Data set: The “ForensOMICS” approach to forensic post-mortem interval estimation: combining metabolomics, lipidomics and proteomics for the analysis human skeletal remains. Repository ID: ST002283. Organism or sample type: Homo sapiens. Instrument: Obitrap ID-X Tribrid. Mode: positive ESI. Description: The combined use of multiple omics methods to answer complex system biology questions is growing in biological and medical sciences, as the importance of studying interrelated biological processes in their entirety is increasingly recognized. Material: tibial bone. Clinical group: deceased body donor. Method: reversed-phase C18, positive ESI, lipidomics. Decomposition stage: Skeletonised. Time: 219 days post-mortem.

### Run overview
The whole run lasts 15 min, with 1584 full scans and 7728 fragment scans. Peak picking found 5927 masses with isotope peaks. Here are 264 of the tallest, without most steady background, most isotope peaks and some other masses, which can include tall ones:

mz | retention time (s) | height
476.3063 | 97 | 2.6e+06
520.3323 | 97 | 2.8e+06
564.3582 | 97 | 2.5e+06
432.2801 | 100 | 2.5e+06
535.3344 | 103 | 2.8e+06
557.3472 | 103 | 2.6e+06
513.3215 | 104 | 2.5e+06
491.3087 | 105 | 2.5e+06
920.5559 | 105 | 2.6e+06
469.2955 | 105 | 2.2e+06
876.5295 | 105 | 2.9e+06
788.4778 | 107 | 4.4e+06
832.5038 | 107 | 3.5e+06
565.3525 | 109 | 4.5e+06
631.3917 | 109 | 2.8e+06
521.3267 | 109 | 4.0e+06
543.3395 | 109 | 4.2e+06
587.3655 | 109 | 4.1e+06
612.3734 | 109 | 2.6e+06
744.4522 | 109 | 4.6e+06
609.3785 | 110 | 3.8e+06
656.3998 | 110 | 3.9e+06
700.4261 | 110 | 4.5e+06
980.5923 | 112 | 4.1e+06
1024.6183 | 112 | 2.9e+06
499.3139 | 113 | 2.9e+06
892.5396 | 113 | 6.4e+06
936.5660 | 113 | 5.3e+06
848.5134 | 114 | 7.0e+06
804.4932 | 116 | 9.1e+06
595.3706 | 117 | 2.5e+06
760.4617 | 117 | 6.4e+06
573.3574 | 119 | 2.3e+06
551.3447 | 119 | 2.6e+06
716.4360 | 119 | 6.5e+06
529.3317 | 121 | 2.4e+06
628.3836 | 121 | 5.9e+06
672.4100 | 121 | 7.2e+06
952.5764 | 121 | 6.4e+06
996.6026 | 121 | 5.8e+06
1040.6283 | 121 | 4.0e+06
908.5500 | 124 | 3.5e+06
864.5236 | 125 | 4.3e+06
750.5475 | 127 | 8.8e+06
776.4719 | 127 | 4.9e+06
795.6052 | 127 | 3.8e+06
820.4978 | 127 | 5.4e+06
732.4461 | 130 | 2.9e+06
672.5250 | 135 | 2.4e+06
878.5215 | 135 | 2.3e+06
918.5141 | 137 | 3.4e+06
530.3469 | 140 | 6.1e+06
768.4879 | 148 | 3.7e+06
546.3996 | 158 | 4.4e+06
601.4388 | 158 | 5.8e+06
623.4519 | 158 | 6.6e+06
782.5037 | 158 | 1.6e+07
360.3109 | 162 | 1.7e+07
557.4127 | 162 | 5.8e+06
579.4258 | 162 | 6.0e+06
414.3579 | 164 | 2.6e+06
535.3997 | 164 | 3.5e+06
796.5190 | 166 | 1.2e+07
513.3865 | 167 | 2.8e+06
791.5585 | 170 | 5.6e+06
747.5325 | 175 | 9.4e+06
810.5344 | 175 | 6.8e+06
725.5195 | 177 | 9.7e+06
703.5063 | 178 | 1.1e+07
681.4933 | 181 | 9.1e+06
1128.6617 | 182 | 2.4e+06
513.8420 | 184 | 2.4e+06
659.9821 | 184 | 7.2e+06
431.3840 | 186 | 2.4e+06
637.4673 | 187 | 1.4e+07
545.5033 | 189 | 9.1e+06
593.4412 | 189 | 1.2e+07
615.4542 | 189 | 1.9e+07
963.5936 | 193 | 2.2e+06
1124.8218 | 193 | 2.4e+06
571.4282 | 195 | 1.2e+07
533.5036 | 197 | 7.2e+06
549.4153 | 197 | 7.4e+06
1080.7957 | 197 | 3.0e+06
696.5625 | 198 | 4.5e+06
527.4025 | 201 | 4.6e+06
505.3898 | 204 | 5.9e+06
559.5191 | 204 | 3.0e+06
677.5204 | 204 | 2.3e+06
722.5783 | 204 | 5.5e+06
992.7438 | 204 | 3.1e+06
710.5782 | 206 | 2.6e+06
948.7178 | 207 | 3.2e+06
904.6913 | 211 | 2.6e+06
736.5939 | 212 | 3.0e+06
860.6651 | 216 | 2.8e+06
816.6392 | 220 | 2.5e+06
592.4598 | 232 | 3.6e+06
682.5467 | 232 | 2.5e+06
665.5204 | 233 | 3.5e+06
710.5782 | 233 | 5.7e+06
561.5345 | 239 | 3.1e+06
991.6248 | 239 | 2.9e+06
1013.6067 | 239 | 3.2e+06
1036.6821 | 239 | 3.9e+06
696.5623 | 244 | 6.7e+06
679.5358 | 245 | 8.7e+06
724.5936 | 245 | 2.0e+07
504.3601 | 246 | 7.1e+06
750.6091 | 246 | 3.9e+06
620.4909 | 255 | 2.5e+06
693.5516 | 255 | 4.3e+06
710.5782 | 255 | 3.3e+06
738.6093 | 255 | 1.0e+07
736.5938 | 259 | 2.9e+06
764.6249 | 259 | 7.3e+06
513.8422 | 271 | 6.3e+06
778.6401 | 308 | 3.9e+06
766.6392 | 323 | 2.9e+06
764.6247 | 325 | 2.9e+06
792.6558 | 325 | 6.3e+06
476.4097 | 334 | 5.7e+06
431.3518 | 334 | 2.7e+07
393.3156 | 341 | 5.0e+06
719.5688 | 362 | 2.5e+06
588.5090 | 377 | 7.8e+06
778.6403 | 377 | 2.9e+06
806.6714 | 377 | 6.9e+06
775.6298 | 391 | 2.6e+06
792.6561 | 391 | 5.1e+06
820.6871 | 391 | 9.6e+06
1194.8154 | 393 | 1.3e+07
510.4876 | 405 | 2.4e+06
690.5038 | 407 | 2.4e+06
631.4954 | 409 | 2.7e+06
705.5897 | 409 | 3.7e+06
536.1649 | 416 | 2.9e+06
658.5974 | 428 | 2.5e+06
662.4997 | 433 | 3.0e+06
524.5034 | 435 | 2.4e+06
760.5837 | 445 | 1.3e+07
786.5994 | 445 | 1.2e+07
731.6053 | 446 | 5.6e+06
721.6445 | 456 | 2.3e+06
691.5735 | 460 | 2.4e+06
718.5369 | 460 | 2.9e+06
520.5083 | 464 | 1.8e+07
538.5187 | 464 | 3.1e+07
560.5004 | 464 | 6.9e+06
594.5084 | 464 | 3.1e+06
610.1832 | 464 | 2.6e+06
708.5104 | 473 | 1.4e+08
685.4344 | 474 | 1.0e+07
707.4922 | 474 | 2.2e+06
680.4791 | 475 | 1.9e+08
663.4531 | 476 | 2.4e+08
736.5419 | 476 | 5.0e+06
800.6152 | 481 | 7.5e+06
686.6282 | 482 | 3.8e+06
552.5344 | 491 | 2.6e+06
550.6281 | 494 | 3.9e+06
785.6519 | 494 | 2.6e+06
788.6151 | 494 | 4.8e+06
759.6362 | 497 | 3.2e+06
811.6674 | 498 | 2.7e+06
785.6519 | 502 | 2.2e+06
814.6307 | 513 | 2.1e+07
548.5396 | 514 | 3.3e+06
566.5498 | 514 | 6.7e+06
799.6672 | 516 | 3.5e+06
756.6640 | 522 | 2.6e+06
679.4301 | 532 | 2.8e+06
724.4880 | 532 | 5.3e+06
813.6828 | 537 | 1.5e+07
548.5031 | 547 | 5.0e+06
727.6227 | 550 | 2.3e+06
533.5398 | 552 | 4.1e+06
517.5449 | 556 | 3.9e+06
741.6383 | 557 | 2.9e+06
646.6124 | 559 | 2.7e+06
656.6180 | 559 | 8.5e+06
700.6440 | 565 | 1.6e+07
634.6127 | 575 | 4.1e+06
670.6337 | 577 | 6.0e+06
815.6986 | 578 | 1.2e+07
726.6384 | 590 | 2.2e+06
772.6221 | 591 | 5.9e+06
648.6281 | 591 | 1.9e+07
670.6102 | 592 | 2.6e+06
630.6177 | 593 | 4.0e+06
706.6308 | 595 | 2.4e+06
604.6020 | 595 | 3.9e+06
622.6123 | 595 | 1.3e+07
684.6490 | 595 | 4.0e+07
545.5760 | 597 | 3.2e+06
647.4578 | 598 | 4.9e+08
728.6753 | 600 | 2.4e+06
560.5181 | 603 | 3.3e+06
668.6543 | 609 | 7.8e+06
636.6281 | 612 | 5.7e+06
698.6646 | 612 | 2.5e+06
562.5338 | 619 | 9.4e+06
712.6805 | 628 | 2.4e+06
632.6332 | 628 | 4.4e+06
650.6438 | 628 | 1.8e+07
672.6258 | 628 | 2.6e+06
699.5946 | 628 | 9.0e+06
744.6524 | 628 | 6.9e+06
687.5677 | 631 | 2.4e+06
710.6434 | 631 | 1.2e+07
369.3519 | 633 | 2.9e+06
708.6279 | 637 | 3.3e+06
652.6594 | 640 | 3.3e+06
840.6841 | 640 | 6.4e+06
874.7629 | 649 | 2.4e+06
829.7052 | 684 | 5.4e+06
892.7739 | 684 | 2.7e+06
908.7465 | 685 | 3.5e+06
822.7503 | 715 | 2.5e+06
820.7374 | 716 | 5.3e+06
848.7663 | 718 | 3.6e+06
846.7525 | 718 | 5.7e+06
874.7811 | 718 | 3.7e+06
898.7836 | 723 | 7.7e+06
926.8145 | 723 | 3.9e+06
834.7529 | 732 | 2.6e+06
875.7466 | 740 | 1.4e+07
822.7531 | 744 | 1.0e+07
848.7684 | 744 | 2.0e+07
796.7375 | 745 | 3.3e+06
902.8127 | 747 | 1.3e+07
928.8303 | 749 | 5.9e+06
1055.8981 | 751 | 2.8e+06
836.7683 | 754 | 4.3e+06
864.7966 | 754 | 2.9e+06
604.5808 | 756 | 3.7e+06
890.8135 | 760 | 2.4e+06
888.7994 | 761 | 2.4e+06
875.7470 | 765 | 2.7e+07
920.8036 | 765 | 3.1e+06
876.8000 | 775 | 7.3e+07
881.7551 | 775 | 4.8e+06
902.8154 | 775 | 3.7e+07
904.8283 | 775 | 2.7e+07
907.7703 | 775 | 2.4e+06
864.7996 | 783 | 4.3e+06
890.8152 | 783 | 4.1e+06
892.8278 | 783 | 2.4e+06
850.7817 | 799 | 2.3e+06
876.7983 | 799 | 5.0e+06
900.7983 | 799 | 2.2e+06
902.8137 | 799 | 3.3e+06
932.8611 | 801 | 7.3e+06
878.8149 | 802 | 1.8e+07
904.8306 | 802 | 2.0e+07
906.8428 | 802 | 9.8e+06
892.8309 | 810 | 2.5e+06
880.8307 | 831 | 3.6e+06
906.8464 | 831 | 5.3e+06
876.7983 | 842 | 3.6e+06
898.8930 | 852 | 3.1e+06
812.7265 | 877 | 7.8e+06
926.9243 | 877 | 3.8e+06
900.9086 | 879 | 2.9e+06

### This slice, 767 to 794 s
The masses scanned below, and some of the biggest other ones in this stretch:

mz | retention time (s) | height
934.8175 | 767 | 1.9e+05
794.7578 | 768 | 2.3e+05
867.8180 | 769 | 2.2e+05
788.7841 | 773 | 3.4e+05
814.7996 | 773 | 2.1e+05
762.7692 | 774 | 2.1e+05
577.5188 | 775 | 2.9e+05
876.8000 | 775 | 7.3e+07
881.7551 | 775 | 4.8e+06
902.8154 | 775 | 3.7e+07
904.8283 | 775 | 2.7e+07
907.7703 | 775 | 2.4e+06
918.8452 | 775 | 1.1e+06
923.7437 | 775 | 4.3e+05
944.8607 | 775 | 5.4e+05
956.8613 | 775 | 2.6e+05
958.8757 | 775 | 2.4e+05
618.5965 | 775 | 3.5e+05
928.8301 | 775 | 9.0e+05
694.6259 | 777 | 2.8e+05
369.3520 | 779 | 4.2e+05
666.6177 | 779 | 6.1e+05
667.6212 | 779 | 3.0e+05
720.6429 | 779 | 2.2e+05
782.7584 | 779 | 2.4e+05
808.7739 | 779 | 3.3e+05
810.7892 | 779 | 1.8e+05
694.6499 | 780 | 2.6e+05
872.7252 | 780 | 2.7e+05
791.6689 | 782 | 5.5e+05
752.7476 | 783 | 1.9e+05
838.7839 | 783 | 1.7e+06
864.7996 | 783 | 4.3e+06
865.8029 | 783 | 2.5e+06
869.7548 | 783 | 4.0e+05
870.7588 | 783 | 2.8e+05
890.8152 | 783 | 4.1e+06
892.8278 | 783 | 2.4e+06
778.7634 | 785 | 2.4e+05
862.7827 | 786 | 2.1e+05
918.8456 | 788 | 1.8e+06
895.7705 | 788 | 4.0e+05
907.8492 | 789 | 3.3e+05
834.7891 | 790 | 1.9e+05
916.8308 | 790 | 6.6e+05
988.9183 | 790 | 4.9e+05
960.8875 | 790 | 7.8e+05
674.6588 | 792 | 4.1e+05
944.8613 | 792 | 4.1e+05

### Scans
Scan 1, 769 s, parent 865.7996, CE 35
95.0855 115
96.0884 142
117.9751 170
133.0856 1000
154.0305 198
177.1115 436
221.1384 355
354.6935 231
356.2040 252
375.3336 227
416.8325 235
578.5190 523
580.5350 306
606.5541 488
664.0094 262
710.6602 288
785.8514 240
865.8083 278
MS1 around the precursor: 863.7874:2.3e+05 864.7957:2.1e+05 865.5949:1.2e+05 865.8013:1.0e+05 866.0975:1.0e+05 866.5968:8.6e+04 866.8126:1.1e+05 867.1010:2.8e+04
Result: Tentative composition C54H106NO6+. What was isolated is the M+1 isotope of that ion. The spectrum may be mixed.

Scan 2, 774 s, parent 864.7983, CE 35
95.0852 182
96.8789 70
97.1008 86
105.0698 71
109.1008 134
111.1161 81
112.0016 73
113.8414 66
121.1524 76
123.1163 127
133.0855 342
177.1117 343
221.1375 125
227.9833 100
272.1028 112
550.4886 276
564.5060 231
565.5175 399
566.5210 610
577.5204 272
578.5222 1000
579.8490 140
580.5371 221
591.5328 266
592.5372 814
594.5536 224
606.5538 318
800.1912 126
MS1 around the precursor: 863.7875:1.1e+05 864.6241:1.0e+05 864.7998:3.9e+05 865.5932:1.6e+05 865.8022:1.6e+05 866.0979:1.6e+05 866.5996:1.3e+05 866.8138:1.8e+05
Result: triacylglycerol; TG 51:1; C54H102O6; [M+NH4]+.
Peaks:
591.5328 C38H71O4+
565.5175 C36H69O4+
123.1163 C9H15+
111.1161 C8H15+
109.1008 C8H13+
105.0698 C8H9+
97.1008 C7H13+
95.0852 C7H11+

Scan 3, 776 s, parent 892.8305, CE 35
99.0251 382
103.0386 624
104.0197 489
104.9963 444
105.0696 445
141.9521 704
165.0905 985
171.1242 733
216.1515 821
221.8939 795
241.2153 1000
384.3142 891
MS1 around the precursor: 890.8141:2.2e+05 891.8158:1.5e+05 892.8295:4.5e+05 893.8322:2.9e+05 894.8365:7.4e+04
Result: Tentative composition C56H110NO6+. (p = 0.55).
Peaks:
241.2153 C15H29O2+
165.0905 C10H13O2+
105.0696 C8H9+
103.0386 C4H7O3+

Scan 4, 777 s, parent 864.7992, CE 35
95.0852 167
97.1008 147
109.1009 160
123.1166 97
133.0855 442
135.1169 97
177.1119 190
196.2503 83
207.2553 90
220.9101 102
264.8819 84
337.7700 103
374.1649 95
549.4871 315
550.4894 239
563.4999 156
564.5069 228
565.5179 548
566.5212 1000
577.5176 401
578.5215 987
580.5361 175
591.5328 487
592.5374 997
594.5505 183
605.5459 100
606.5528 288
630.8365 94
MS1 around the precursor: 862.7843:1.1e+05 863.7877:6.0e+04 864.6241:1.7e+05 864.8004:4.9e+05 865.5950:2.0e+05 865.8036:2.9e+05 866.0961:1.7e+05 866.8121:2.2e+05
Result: [M+NH4]+ of TG 51:1, C54H102O6 (rule-based lipid annotation).
Peaks:
591.5328 C38H71O4+
577.5176 C37H69O4+
565.5179 C36H69O4+
563.4999 C36H67O4+
549.4871 C35H65O4+
135.1169 C10H15+
123.1166 C9H15+
109.1009 C8H13+
97.1008 C7H13+
95.0852 C7H11+

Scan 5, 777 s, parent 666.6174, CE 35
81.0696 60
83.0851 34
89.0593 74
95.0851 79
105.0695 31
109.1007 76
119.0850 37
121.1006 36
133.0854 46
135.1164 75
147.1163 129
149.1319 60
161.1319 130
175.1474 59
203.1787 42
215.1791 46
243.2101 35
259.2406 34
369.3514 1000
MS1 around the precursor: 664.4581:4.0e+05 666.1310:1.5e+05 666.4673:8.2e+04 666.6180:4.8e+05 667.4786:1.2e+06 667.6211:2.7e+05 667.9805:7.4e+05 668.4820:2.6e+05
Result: Level 3: CE 18:2 | C45H76O2 | [M+NH4]+.
Peaks:
369.3514 C27H45+
215.1791 C16H23+
203.1787 C15H23+
175.1474 C13H19+
161.1319 C12H17+
149.1319 C11H17+
147.1163 C11H15+
135.1164 C10H15+
109.1007 C8H13+
95.0851 C7H11+
81.0696 C6H9+

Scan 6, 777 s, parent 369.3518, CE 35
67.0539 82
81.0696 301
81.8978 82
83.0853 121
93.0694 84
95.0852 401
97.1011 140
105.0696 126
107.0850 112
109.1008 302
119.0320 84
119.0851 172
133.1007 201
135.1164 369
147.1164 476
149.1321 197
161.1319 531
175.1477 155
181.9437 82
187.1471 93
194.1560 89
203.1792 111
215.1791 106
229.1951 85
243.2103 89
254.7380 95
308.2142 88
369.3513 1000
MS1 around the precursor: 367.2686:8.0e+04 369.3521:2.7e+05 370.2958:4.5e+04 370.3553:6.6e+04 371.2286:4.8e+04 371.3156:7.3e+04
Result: Ion formula C27H45+; adduct and structure open. May be an in-source fragment. (p = 1.00).
Peaks:
369.3513 precursor
243.2103 C18H27+
229.1951 C17H25+
215.1791 C16H23+
203.1792 C15H23+
187.1471 C14H19+
175.1477 C13H19+
161.1319 C12H17+
149.1321 C11H17+
147.1164 C11H15+
135.1164 C10H15+
119.0851 C9H11+
109.1008 C8H13+
107.0850 C8H11+
105.0696 C8H9+
97.1011 C7H13+
95.0852 C7H11+
93.0694 C7H9+
83.0853 C6H11+
81.0696 C6H9+
67.0539 C5H7+

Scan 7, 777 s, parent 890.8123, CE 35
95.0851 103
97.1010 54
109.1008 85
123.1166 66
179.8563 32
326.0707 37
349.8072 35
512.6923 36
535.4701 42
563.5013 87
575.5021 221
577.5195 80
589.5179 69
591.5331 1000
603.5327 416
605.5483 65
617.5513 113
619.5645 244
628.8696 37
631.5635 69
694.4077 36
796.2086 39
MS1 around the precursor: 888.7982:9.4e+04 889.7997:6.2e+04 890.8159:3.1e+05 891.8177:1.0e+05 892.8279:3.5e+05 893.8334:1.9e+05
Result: triacylglycerol; TG 53:2; C56H104O6; [M+NH4]+. Only the total of carbons and double bonds is known.
Peaks:
631.5635 C41H75O4+
619.5645 C40H75O4+
605.5483 C39H73O4+
603.5327 C39H71O4+
591.5331 C38H71O4+
589.5179 C38H69O4+
577.5195 C37H69O4+
575.5021 C37H67O4+
563.5013 C36H67O4+
535.4701 C34H63O4+
123.1166 C9H15+
109.1008 C8H13+
97.1010 C7H13+
95.0851 C7H11+

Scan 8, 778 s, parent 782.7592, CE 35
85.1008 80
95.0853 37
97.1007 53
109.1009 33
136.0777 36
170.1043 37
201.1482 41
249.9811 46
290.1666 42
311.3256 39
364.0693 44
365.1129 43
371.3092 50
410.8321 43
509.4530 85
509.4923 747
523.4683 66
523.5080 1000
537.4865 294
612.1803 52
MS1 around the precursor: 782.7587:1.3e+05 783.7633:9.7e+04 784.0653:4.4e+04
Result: C49H100NO5+; most likely C49H96O5 as [M+NH4]+. No structure assigned. (p = 0.97).
Peaks:
523.5080 C34H67O3+
509.4923 C33H65O3+
201.1482 C11H21O3+
97.1007 C7H13+
85.1008 C6H13+

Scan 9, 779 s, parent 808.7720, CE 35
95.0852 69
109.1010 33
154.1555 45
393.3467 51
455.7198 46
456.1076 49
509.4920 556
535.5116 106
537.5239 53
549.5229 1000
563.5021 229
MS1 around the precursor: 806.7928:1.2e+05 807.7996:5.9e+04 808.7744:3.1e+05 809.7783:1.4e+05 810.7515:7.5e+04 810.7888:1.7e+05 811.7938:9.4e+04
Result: C51H102NO5+; most likely C51H98O5 as [M+NH4]+. No structure assigned. (p = 0.97).
Peaks:
549.5229 C36H69O3+
537.5239 C35H69O3+
509.4920 C33H65O3+
95.0852 C7H11+

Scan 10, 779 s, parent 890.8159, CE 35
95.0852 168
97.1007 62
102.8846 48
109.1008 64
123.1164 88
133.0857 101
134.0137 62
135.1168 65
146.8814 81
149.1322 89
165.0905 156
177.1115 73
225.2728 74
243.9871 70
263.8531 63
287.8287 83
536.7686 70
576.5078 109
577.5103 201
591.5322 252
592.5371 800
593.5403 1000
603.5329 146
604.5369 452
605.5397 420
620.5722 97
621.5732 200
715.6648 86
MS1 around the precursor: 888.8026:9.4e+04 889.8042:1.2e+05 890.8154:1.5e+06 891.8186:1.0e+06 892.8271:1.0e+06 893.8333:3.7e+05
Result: [M+NH4]+ of TG 53:2, C56H104O6 (rule-based lipid annotation).
Peaks:
603.5329 C39H71O4+
591.5322 C38H71O4+
576.5078 C37H68O4+•
165.0905 C10H13O2+
149.1322 C11H17+
135.1168 C10H15+
123.1164 C9H15+
109.1008 C8H13+
97.1007 C7H13+
95.0852 C7H11+

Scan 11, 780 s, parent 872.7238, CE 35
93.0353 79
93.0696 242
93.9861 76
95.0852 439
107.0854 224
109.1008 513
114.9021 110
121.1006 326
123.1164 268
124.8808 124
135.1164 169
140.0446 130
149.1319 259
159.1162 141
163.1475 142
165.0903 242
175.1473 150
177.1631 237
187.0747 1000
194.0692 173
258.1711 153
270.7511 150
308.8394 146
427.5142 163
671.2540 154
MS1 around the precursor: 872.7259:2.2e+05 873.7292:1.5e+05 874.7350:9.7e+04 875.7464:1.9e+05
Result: Small ions: 163.1475 C12H19+, 159.1162 C12H15+, 149.1319 C11H17+, 140.0446 C5H6N3O2+, 135.1164 C10H15+, 123.1164 C9H15+, 121.1006 C9H13+, 109.1008 C8H13+, 107.0854 C8H11+, 95.0852 C7H11+, 93.0696 C7H9+.

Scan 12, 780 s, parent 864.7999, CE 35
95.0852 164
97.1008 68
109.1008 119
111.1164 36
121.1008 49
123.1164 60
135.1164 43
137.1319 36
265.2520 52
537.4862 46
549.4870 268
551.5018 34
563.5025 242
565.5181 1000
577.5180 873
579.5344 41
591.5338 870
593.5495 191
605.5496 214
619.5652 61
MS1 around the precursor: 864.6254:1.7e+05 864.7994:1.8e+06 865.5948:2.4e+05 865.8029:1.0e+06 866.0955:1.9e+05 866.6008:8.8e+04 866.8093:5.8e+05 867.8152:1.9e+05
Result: Lipid: TG 51:1 (C54H102O6, [M+NH4]+). Sum composition; the individual chains are not resolved.
Peaks:
619.5652 C40H75O4+
605.5496 C39H73O4+
593.5495 C38H73O4+
591.5338 C38H71O4+
579.5344 C37H71O4+
577.5180 C37H69O4+
565.5181 C36H69O4+
563.5025 C36H67O4+
549.4870 C35H65O4+
537.4862 C34H65O4+
265.2520 C18H33O+
135.1164 C10H15+
123.1164 C9H15+
121.1008 C9H13+
109.1008 C8H13+
97.1008 C7H13+
95.0852 C7H11+

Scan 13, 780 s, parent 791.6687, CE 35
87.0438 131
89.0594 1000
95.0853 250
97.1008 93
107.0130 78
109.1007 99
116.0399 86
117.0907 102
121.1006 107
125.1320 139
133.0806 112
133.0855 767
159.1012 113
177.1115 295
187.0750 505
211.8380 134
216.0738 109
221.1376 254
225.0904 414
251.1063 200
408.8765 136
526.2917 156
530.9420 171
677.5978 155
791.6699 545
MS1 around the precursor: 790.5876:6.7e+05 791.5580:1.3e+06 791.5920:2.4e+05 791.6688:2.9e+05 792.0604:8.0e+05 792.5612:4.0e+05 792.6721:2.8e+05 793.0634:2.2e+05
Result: Small ions: 159.1012 C8H15O3+, 125.1320 C9H17+, 121.1006 C9H13+, 117.0907 C6H13O2+, 109.1007 C8H13+, 97.1008 C7H13+, 95.0853 C7H11+, 89.0594 C4H9O2+, 87.0438 C4H7O2+. Often a marker: 89.0594 (polyethylene glycol unit); isomers are possible. The spectrum may be mixed.

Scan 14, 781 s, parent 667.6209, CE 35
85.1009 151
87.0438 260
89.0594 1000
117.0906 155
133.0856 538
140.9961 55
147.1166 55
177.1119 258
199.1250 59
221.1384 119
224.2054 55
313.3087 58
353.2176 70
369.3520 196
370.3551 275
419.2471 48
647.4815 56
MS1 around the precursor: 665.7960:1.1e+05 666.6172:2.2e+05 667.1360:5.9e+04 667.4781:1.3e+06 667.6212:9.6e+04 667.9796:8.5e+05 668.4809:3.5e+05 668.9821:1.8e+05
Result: Likely the lipid CE 18:2 (C45H76O2, [M+NH4]+). What was isolated is the M+1 isotope of that ion. (p = 0.78) The spectrum may be mixed.

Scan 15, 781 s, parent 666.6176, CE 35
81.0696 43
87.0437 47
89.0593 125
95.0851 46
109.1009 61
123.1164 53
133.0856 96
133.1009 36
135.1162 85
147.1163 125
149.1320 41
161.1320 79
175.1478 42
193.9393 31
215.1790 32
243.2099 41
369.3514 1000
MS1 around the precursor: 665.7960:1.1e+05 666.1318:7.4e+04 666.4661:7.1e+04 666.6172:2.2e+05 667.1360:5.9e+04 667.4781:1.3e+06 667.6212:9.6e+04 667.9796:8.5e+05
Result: Fragments are those of a cholesteryl ester. Mass fits CE 18:2, C45H76O2, as [M+NH4]+.
Peaks:
369.3514 C27H45+
243.2099 C18H27+
175.1478 C13H19+
161.1320 C12H17+
149.1320 C11H17+
147.1163 C11H15+
135.1162 C10H15+
123.1164 C9H15+
109.1009 C8H13+
95.0851 C7H11+
87.0437 C4H7O2+
81.0696 C6H9+

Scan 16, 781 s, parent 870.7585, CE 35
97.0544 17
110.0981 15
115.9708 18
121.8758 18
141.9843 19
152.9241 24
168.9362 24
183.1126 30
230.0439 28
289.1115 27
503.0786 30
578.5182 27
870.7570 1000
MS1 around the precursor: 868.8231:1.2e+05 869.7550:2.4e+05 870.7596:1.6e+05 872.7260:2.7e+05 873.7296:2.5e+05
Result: Tentative composition C56H101O6+. What was isolated is the M+1 isotope of that ion.

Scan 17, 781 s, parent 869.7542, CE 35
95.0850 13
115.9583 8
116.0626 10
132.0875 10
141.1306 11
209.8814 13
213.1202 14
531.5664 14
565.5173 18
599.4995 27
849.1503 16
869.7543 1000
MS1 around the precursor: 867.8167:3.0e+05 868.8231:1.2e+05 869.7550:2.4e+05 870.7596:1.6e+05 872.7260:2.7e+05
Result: Appears at about the same time as scan 2, and together they fit one molecule, C54H102O6, as [M+NH4]+ there and [M+Na]+ here. Without that clue: Tentative composition C56H101O6+. This scan alone may not settle the call.

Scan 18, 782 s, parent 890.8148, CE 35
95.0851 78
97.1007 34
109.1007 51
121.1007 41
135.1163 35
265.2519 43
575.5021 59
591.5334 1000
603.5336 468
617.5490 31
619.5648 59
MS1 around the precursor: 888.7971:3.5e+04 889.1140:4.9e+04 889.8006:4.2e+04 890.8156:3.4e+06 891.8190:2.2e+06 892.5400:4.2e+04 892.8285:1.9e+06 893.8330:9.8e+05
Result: Level 3: TG 53:2 | C56H104O6 | [M+NH4]+. Sum composition; the individual chains are not resolved.
Peaks:
619.5648 C40H75O4+
603.5336 C39H71O4+
591.5334 C38H71O4+
575.5021 C37H67O4+
265.2519 C18H33O+
121.1007 C9H13+
109.1007 C8H13+
95.0851 C7H11+

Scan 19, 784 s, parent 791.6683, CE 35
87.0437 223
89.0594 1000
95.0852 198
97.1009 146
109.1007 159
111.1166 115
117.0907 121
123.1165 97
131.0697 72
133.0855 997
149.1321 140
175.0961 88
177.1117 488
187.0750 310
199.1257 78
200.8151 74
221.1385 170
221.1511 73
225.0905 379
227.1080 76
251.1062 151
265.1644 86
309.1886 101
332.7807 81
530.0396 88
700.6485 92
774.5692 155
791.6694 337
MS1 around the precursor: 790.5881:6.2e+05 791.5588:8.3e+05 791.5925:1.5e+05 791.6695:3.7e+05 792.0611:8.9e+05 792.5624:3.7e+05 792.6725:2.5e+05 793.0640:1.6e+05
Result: Small ions: 149.1321 C11H17+, 131.0697 C6H11O3+, 123.1165 C9H15+, 117.0907 C6H13O2+, 111.1166 C8H15+, 109.1007 C8H13+, 97.1009 C7H13+, 95.0852 C7H11+, 89.0594 C4H9O2+, 87.0437 C4H7O2+. Often a marker: 89.0594 (polyethylene glycol unit); isomers are possible. The spectrum may be mixed.

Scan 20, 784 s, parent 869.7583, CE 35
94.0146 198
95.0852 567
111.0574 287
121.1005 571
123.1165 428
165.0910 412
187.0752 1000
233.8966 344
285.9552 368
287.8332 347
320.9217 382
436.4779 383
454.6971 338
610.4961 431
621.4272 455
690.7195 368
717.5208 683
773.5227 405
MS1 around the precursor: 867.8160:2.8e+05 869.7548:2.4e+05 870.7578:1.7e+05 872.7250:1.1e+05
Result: Elutes with scan 2, and together they fit one molecule, C54H102O6, as [M+NH4]+ there and [M+Na]+ here. So this ion is probably C54H102NaO6+.

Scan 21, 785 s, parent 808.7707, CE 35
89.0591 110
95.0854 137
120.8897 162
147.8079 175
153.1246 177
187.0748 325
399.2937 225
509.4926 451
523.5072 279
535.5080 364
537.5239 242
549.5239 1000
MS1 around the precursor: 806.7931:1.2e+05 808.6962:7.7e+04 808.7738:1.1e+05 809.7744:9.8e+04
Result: Tentative composition C51H102NO5+.
Peaks:
549.5239 C36H69O3+
537.5239 C35H69O3+
535.5080 C35H67O3+
523.5072 C34H67O3+
509.4926 C33H65O3+
95.0854 C7H11+

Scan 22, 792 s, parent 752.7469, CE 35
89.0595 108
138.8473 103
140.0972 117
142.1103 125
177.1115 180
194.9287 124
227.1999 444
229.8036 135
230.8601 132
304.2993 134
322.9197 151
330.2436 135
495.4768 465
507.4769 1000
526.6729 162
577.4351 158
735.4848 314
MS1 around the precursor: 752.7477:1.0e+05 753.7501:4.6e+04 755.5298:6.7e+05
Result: Small ions: 89.0595 C4H9O2+. Ranked ion formulas (unconfirmed): C48H98NO4+, score 0.24.

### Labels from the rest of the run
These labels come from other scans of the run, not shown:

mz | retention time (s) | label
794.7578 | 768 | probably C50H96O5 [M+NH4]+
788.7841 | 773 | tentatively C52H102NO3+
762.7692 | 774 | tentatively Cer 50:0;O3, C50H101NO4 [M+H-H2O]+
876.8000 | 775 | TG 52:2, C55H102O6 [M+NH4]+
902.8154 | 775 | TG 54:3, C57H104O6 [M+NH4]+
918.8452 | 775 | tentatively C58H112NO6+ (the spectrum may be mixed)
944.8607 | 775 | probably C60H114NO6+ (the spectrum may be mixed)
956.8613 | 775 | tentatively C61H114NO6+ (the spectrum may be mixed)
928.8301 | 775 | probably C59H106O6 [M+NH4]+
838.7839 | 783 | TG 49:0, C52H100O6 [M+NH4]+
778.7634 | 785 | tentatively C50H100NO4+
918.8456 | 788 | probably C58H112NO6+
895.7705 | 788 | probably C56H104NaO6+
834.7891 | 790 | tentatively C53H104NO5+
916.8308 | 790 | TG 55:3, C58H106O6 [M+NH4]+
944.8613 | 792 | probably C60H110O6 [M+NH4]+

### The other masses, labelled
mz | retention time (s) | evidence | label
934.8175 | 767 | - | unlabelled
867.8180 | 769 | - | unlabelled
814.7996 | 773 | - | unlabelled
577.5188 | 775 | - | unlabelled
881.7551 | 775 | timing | probably [M+Na]+ of the molecule that gives 876.8000 (TG 52:2)
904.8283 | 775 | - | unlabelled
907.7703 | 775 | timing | probably [M+Na]+ of the molecule that gives 902.8154 (TG 54:3)
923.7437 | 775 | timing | probably [M+K]+ of the molecule that gives 902.8154 (TG 54:3)
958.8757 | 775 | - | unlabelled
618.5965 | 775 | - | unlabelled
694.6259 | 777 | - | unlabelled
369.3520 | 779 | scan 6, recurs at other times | C27H45+ (perhaps background, or a peak's tail)
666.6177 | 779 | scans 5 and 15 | CE 18:2, C45H76O2 [M+NH4]+
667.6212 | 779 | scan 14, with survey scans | probably an isotope peak of 666.6177
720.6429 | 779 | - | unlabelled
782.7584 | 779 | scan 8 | probably C49H96O5 [M+NH4]+
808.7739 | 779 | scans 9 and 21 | probably C51H98O5 [M+NH4]+
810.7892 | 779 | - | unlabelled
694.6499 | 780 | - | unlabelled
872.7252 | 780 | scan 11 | unlabelled
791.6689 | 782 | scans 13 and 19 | unlabelled
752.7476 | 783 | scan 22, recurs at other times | unlabelled (perhaps background, or a peak's tail)
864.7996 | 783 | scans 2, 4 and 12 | TG 51:1, C54H102O6 [M+NH4]+
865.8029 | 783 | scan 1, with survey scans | probably an isotope peak of 864.7996
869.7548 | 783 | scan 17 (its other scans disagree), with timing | tentatively C56H101O6+, though it may just be [M+Na]+ of the molecule that gives 864.7996 (TG 51:1)
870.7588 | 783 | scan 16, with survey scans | probably an isotope peak of 869.7548
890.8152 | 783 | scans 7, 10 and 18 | TG 53:2, C56H104O6 [M+NH4]+
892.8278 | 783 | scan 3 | tentatively C56H110NO6+
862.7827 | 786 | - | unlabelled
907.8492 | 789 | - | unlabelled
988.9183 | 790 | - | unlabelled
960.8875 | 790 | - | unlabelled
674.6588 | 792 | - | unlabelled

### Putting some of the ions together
- At 775 s, 2 masses probably come from one molecule, TG 52:2 (C55H102O6): 876.8000 [M+NH4]+ and 881.7551 [M+Na]+.
- At 775 s, 3 masses probably come from one molecule, TG 54:3 (C57H104O6): 902.8154 [M+NH4]+, 907.7703 [M+Na]+ and 923.7437 [M+K]+.